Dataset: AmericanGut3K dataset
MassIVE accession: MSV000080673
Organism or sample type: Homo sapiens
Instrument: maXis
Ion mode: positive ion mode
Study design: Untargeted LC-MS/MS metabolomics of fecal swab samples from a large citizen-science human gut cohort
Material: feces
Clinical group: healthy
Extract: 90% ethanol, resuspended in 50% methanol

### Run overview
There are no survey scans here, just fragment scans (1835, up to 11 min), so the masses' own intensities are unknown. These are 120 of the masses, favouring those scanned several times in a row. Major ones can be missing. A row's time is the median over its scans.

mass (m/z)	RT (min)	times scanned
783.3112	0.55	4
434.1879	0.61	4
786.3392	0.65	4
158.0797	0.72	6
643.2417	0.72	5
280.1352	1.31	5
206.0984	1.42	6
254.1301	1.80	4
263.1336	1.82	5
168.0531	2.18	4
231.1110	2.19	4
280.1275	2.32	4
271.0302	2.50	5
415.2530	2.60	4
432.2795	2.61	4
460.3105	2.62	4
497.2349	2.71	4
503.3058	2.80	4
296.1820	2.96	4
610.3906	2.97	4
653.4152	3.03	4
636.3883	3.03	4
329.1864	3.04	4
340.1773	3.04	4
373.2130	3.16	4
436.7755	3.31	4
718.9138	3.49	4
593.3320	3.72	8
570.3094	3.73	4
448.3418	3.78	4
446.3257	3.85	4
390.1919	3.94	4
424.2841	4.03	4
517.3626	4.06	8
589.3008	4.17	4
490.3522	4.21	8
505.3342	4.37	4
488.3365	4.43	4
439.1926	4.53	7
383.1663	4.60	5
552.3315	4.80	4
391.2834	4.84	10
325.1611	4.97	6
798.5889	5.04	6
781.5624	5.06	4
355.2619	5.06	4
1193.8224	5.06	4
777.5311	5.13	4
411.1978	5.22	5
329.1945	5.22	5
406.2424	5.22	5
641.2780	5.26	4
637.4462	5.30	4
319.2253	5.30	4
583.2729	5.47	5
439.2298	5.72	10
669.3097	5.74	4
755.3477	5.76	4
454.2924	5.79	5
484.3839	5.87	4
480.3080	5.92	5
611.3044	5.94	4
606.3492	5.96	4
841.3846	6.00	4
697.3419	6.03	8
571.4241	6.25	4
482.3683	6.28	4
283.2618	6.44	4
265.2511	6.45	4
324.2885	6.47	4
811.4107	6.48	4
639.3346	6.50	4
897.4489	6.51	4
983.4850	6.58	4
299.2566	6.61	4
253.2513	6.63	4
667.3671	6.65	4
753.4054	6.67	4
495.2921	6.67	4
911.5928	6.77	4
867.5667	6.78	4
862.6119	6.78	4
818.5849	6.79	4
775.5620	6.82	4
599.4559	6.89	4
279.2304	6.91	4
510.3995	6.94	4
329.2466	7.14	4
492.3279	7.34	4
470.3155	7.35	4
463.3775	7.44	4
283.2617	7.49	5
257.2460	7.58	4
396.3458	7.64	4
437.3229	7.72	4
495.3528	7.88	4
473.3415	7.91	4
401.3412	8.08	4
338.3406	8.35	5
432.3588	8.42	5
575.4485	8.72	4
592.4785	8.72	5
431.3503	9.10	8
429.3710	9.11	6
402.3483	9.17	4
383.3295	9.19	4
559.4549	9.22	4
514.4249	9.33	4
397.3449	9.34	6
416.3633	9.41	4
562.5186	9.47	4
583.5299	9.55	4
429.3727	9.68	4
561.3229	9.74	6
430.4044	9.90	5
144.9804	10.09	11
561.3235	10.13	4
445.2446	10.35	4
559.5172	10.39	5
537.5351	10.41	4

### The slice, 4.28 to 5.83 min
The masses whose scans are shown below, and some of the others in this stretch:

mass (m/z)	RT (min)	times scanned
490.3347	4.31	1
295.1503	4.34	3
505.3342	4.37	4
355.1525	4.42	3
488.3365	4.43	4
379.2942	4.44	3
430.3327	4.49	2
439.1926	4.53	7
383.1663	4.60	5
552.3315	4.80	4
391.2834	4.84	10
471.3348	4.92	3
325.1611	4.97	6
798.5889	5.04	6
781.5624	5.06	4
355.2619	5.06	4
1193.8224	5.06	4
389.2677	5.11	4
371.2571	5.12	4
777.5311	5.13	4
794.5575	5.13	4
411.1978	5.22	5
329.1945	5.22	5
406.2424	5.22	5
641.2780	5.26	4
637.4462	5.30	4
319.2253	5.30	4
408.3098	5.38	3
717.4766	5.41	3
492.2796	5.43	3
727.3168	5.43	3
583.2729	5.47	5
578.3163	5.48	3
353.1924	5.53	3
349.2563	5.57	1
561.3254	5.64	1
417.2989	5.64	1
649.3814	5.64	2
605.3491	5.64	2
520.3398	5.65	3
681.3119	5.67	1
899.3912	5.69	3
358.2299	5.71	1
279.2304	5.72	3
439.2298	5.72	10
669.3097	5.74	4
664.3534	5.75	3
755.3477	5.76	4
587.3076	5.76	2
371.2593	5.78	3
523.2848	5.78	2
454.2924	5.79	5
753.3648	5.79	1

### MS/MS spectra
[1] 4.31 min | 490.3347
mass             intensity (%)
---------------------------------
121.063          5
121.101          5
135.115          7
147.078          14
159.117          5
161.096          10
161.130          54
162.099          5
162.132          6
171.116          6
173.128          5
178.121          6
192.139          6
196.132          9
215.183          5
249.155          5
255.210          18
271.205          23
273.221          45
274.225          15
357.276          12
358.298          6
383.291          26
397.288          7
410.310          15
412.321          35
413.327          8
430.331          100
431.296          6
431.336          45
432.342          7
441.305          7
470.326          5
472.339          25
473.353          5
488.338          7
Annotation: Small ions: 171.116 C13H15+, 161.130 C12H17+, 135.115 C10H15+, 121.101 C9H13+. Formula: undetermined. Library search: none.

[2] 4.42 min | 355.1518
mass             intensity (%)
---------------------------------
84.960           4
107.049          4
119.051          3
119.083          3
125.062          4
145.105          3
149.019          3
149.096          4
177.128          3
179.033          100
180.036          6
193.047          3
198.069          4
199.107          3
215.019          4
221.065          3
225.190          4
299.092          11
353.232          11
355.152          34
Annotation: Ion C21H23O5+, likely [M+H]+ of C21H22O5; structure open. Estimated probability 0.93.
Candidates for C21H22O5 [M+H]+, with the chance of each:
- isoxanthohumol, COc1cc(O)c(CC=C(C)C)c2c1C(=O)CC(c1ccc(O)cc1)O2: 0.20
- CC(C)=CCc1c(O)cc(CO)c2c1OC(c1ccc(O)cc1)CC2=O: 0.07
- COc1cc(O)c(CC=C(C)C)c2c1C(=O)CC(c1cccc(O)c1)O2 (in silico): 0.03
- not listed: 0.70
Fragment ions:
- 355.152 C21H23O5+ (precursor)
- 179.033 C9H7O4+

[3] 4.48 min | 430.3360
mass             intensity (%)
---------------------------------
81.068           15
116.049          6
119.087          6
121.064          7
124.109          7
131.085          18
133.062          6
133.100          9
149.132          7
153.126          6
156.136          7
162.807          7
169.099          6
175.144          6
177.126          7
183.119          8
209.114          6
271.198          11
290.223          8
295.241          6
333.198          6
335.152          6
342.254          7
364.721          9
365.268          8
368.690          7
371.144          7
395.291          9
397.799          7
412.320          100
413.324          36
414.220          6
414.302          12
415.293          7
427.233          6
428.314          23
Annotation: Small ions: 149.132 C11H17+, 133.100 C10H13+, 131.085 C10H11+, 121.064 C8H9O+, 116.049 C8H6N+. Formula: undetermined. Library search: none.

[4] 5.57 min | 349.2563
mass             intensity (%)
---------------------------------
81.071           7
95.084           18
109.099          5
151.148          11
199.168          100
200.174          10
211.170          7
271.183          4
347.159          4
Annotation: Small ions: 95.084 C7H11+. Candidate ion formulas, none certain: C18H37O6+ 0.46. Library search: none.

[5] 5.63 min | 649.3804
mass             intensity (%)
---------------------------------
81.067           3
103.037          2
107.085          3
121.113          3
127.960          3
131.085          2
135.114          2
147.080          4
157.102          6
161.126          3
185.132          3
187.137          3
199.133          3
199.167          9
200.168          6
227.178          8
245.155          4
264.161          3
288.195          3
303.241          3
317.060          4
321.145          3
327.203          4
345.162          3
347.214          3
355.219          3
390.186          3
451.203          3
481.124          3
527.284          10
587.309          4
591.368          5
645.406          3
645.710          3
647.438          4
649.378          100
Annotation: Small ions: 131.085 C10H11+, 107.085 C8H11+. Formula: undetermined. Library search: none.

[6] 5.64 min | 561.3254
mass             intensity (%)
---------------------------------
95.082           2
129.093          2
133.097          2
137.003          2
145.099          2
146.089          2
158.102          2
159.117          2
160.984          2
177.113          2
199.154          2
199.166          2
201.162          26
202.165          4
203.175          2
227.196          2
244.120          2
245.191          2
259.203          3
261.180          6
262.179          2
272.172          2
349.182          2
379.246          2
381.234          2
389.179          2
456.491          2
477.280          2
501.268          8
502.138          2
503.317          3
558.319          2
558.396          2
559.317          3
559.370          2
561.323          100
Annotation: Ion C26H50NaO11+, likely [M+Na]+ of C26H50O11; structure open. A better scan would help confirm this. Estimated probability 0.87.
Candidates for C26H50O11 [M+Na]+, with the chance of each:
- CCCCCCCCCC(=O)OCCOCCOCCOCCOCCOCCOCCOCC(=O)O: 0.38
- not listed: 0.62
Fragment ions:
- 261.180 C15H26NaO2+
- 259.203 C18H27O+
- 201.162 C15H21+
- 145.099 C11H13+

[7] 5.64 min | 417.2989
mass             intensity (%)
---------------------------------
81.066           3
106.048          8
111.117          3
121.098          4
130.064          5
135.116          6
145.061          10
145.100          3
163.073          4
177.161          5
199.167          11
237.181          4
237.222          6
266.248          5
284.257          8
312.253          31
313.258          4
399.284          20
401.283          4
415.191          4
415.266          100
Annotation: Ion formula probably C26H41O4+. A better scan would help confirm this. Much of the strong signal is not assigned to this ion.

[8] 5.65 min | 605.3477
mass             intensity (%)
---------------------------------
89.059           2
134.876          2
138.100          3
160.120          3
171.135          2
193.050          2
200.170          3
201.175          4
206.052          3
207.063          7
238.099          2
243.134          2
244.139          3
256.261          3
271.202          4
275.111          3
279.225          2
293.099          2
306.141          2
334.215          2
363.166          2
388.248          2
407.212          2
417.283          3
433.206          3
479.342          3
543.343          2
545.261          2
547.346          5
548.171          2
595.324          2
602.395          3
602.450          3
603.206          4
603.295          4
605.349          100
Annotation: Composition C28H54NaO12+; not identified further. A better scan would help confirm this.

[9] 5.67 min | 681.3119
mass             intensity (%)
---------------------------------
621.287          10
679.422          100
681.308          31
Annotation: Ion formula probably C32H50NaO14+. A better scan would help confirm this. Much of the strong signal is not assigned to this ion.

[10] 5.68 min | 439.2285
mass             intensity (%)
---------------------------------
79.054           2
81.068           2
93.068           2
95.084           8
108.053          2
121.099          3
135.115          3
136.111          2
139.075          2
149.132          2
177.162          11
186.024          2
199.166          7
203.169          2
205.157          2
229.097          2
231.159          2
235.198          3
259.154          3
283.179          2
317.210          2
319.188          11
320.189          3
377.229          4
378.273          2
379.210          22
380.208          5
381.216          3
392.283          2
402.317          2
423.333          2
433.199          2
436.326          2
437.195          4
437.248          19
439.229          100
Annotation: Composition C21H36NaO8+; not identified further. A better scan would help confirm this. Estimated probability 0.92.
Fragment ions:
- 439.229 C21H36NaO8+ (precursor)
- 379.210 C21H31O6+
- 377.229 C20H34NaO5+ loss of CH2O3
- 319.188 C19H27O4+
- 317.210 C20H29O3+
- 205.157 C14H21O+
- 177.162 C13H21+
- 149.132 C11H17+
- 139.075 C8H11O2+
- 135.115 C10H15+
- 121.099 C9H13+
- 95.084 C7H11+
- 81.068 C6H9+
- 79.054 C6H7+

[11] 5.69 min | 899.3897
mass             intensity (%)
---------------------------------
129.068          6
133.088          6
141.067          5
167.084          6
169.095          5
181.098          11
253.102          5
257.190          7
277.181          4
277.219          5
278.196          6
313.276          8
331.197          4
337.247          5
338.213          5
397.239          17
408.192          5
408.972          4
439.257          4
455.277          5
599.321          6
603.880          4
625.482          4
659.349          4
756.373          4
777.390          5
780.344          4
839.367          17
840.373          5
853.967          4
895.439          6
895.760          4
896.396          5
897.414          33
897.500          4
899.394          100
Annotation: Mass differences fit C2H4O2 to 839.367. Formula: undetermined. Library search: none.

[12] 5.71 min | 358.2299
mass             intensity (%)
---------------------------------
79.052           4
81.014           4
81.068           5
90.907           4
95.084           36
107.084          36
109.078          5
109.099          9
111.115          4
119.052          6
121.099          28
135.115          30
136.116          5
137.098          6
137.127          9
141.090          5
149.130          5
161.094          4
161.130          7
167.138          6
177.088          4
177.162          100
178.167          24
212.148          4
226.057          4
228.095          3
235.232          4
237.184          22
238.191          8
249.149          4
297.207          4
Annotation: Small ions: 107.084 C8H11+, 95.084 C7H11+. Formula: undetermined. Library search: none.

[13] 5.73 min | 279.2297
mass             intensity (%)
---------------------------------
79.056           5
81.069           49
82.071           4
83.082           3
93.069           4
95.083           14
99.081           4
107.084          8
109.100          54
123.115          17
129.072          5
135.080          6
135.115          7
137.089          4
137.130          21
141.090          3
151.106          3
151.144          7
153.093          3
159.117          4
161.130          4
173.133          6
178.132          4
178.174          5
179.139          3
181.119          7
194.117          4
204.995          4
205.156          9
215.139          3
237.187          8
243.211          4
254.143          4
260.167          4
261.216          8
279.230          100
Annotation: Ion C18H31O2+, likely [M+H]+ of C18H30O2; structure open. Estimated probability 0.73. Likely class: Fatty Acyls.
Fragment ions:
- 279.230 C18H31O2+ (precursor)
- 205.156 C14H21O+ loss of C4H10O
- 181.119 C11H17O2+ loss of C7H14
- 161.130 C12H17+
- 141.090 C8H13O2+
- 137.130 C10H17+
- 135.115 C10H15+
- 135.080 C9H11O+
- 123.115 C9H15+
- 109.100 C8H13+
- 107.084 C8H11+
- 93.069 C7H9+
- 81.069 C6H9+

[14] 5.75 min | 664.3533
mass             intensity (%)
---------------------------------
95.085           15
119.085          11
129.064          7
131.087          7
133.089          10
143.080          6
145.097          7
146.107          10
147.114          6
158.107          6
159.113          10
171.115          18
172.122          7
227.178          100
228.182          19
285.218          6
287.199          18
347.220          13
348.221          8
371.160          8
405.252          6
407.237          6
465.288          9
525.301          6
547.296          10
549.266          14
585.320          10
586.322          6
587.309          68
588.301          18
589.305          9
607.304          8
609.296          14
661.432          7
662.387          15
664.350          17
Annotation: Ion formula probably C31H54NO14+. This ion alone may not settle the call. Estimated probability 0.76.
Fragment ions:
- 664.350 C31H54NO14+ (precursor)
- 609.296 C27H47NO14+•
- 585.320 C30H49O11+ loss of CH5NO3
- 549.266 C29H41O10+
- 547.296 C26H45NO11+•
- 525.301 C28H45O9+
- 407.237 C23H35O6+
- 347.220 C21H31O4+
- 287.199 C19H27O2+
- 285.218 C20H29O+
- 227.178 C17H23+
- 171.115 C13H15+
- 147.114 C11H15+
- 119.085 C9H11+
- 95.085 C7H11+

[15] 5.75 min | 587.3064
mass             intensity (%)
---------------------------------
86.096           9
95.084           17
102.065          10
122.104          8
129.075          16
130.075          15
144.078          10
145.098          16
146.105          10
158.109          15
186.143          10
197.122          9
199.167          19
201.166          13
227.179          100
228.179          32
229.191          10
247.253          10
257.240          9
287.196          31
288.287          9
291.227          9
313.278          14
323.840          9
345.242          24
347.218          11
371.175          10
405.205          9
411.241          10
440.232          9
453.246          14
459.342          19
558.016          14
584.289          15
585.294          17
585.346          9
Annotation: Ion formula probably C29H47O12+. A better scan would help confirm this.

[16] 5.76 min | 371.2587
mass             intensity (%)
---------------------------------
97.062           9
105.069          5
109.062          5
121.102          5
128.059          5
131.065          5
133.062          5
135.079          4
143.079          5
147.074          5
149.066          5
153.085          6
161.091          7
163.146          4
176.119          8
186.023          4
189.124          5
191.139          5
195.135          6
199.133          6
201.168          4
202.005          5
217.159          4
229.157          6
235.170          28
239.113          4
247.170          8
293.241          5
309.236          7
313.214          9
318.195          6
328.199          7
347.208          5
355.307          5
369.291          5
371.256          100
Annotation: Composition C24H35O3+; not identified further. A better scan would help confirm this.

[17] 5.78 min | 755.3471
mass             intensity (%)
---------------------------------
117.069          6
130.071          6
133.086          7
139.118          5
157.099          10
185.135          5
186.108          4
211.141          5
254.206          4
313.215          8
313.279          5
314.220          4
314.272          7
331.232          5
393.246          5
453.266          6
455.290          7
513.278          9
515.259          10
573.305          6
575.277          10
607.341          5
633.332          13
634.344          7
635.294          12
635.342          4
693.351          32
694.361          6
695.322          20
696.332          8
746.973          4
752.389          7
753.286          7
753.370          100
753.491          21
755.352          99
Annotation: Mass differences fit C2H4O2 to 695.322. Small ions: 157.099 C12H13+, 117.069 C9H9+. Formula: undetermined. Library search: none.

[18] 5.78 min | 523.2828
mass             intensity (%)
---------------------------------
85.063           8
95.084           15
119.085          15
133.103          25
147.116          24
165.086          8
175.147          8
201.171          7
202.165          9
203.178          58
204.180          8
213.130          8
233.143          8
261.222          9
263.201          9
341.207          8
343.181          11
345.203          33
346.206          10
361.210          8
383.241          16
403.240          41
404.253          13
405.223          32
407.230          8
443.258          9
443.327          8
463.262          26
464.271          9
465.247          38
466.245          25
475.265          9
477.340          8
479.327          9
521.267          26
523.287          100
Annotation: Ion formula probably C26H44NaO9+. A better scan would help confirm this. Estimated probability 0.80.
Fragment ions:
- 523.287 C26H44NaO9+ (precursor)
- 475.265 C25H40NaO7+ loss of CH4O2
- 463.262 C24H40NaO7+ loss of C2H4O2
- 404.253 C24H36O5+•
- 403.240 C22H36NaO5+
- 383.241 C21H35O6+
- 341.207 C20H30NaO3+
- 203.178 C15H23+
- 175.147 C13H19+
- 147.116 C11H15+
- 119.085 C9H11+
- 95.084 C7H11+
- 85.063 C5H9O+

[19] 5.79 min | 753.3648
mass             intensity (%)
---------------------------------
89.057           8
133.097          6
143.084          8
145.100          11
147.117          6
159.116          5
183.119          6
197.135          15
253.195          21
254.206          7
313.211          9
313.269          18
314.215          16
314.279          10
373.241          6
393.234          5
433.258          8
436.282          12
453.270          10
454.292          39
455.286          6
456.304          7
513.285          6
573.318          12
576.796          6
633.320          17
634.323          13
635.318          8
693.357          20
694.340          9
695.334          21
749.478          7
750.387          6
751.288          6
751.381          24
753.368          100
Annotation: Small ions: 159.116 C12H15+, 145.100 C11H13+, 143.084 C11H11+. Formula: undetermined. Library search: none.

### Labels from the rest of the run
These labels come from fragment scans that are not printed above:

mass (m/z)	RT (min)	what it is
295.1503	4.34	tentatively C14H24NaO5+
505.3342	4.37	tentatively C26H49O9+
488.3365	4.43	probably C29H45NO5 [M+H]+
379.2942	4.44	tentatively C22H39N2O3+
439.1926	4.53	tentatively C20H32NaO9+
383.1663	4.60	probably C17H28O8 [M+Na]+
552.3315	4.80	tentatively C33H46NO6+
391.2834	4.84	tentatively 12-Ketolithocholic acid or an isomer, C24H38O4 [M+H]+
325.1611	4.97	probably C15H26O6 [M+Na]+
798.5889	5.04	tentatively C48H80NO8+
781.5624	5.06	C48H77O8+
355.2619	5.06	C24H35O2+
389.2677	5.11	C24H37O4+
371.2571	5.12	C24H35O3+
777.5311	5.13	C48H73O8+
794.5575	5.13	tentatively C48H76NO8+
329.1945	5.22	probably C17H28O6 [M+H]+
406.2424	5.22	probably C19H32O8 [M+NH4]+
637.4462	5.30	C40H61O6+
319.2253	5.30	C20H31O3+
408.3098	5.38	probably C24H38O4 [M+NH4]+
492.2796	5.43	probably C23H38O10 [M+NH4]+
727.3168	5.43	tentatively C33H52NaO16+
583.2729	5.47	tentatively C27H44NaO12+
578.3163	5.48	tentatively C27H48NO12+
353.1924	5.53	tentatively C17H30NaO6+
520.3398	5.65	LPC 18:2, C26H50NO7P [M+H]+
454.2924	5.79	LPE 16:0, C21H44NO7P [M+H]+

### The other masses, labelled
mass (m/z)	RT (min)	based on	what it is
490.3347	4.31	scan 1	unlabelled
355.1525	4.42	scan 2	probably C21H22O5 [M+H]+
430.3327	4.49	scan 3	unlabelled
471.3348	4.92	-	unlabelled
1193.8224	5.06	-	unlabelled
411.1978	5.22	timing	probably [M+Na]+ of the molecule that gives 406.2424 (C19H32O8)
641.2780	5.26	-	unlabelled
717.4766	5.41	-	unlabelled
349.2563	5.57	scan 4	unlabelled
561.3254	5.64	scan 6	probably C26H50O11 [M+Na]+
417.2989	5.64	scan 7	tentatively C26H41O4+ (the spectrum may be mixed)
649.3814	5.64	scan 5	unlabelled
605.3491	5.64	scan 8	probably C28H54NaO12+
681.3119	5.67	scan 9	tentatively C32H50NaO14+ (the spectrum may be mixed)
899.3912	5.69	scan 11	unlabelled
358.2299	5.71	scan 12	unlabelled
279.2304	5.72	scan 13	probably C18H30O2 [M+H]+
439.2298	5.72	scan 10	probably C21H36NaO8+
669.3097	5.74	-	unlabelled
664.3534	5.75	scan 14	tentatively C31H54NO14+
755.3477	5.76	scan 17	unlabelled
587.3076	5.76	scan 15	tentatively C29H47O12+
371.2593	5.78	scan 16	probably C24H35O3+
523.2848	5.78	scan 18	tentatively C26H44NaO9+
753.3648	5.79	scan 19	unlabelled

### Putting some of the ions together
- At 5.22 min, 2 masses probably come from one molecule, C19H32O8: 406.2424 [M+NH4]+ and 411.1978 [M+Na]+.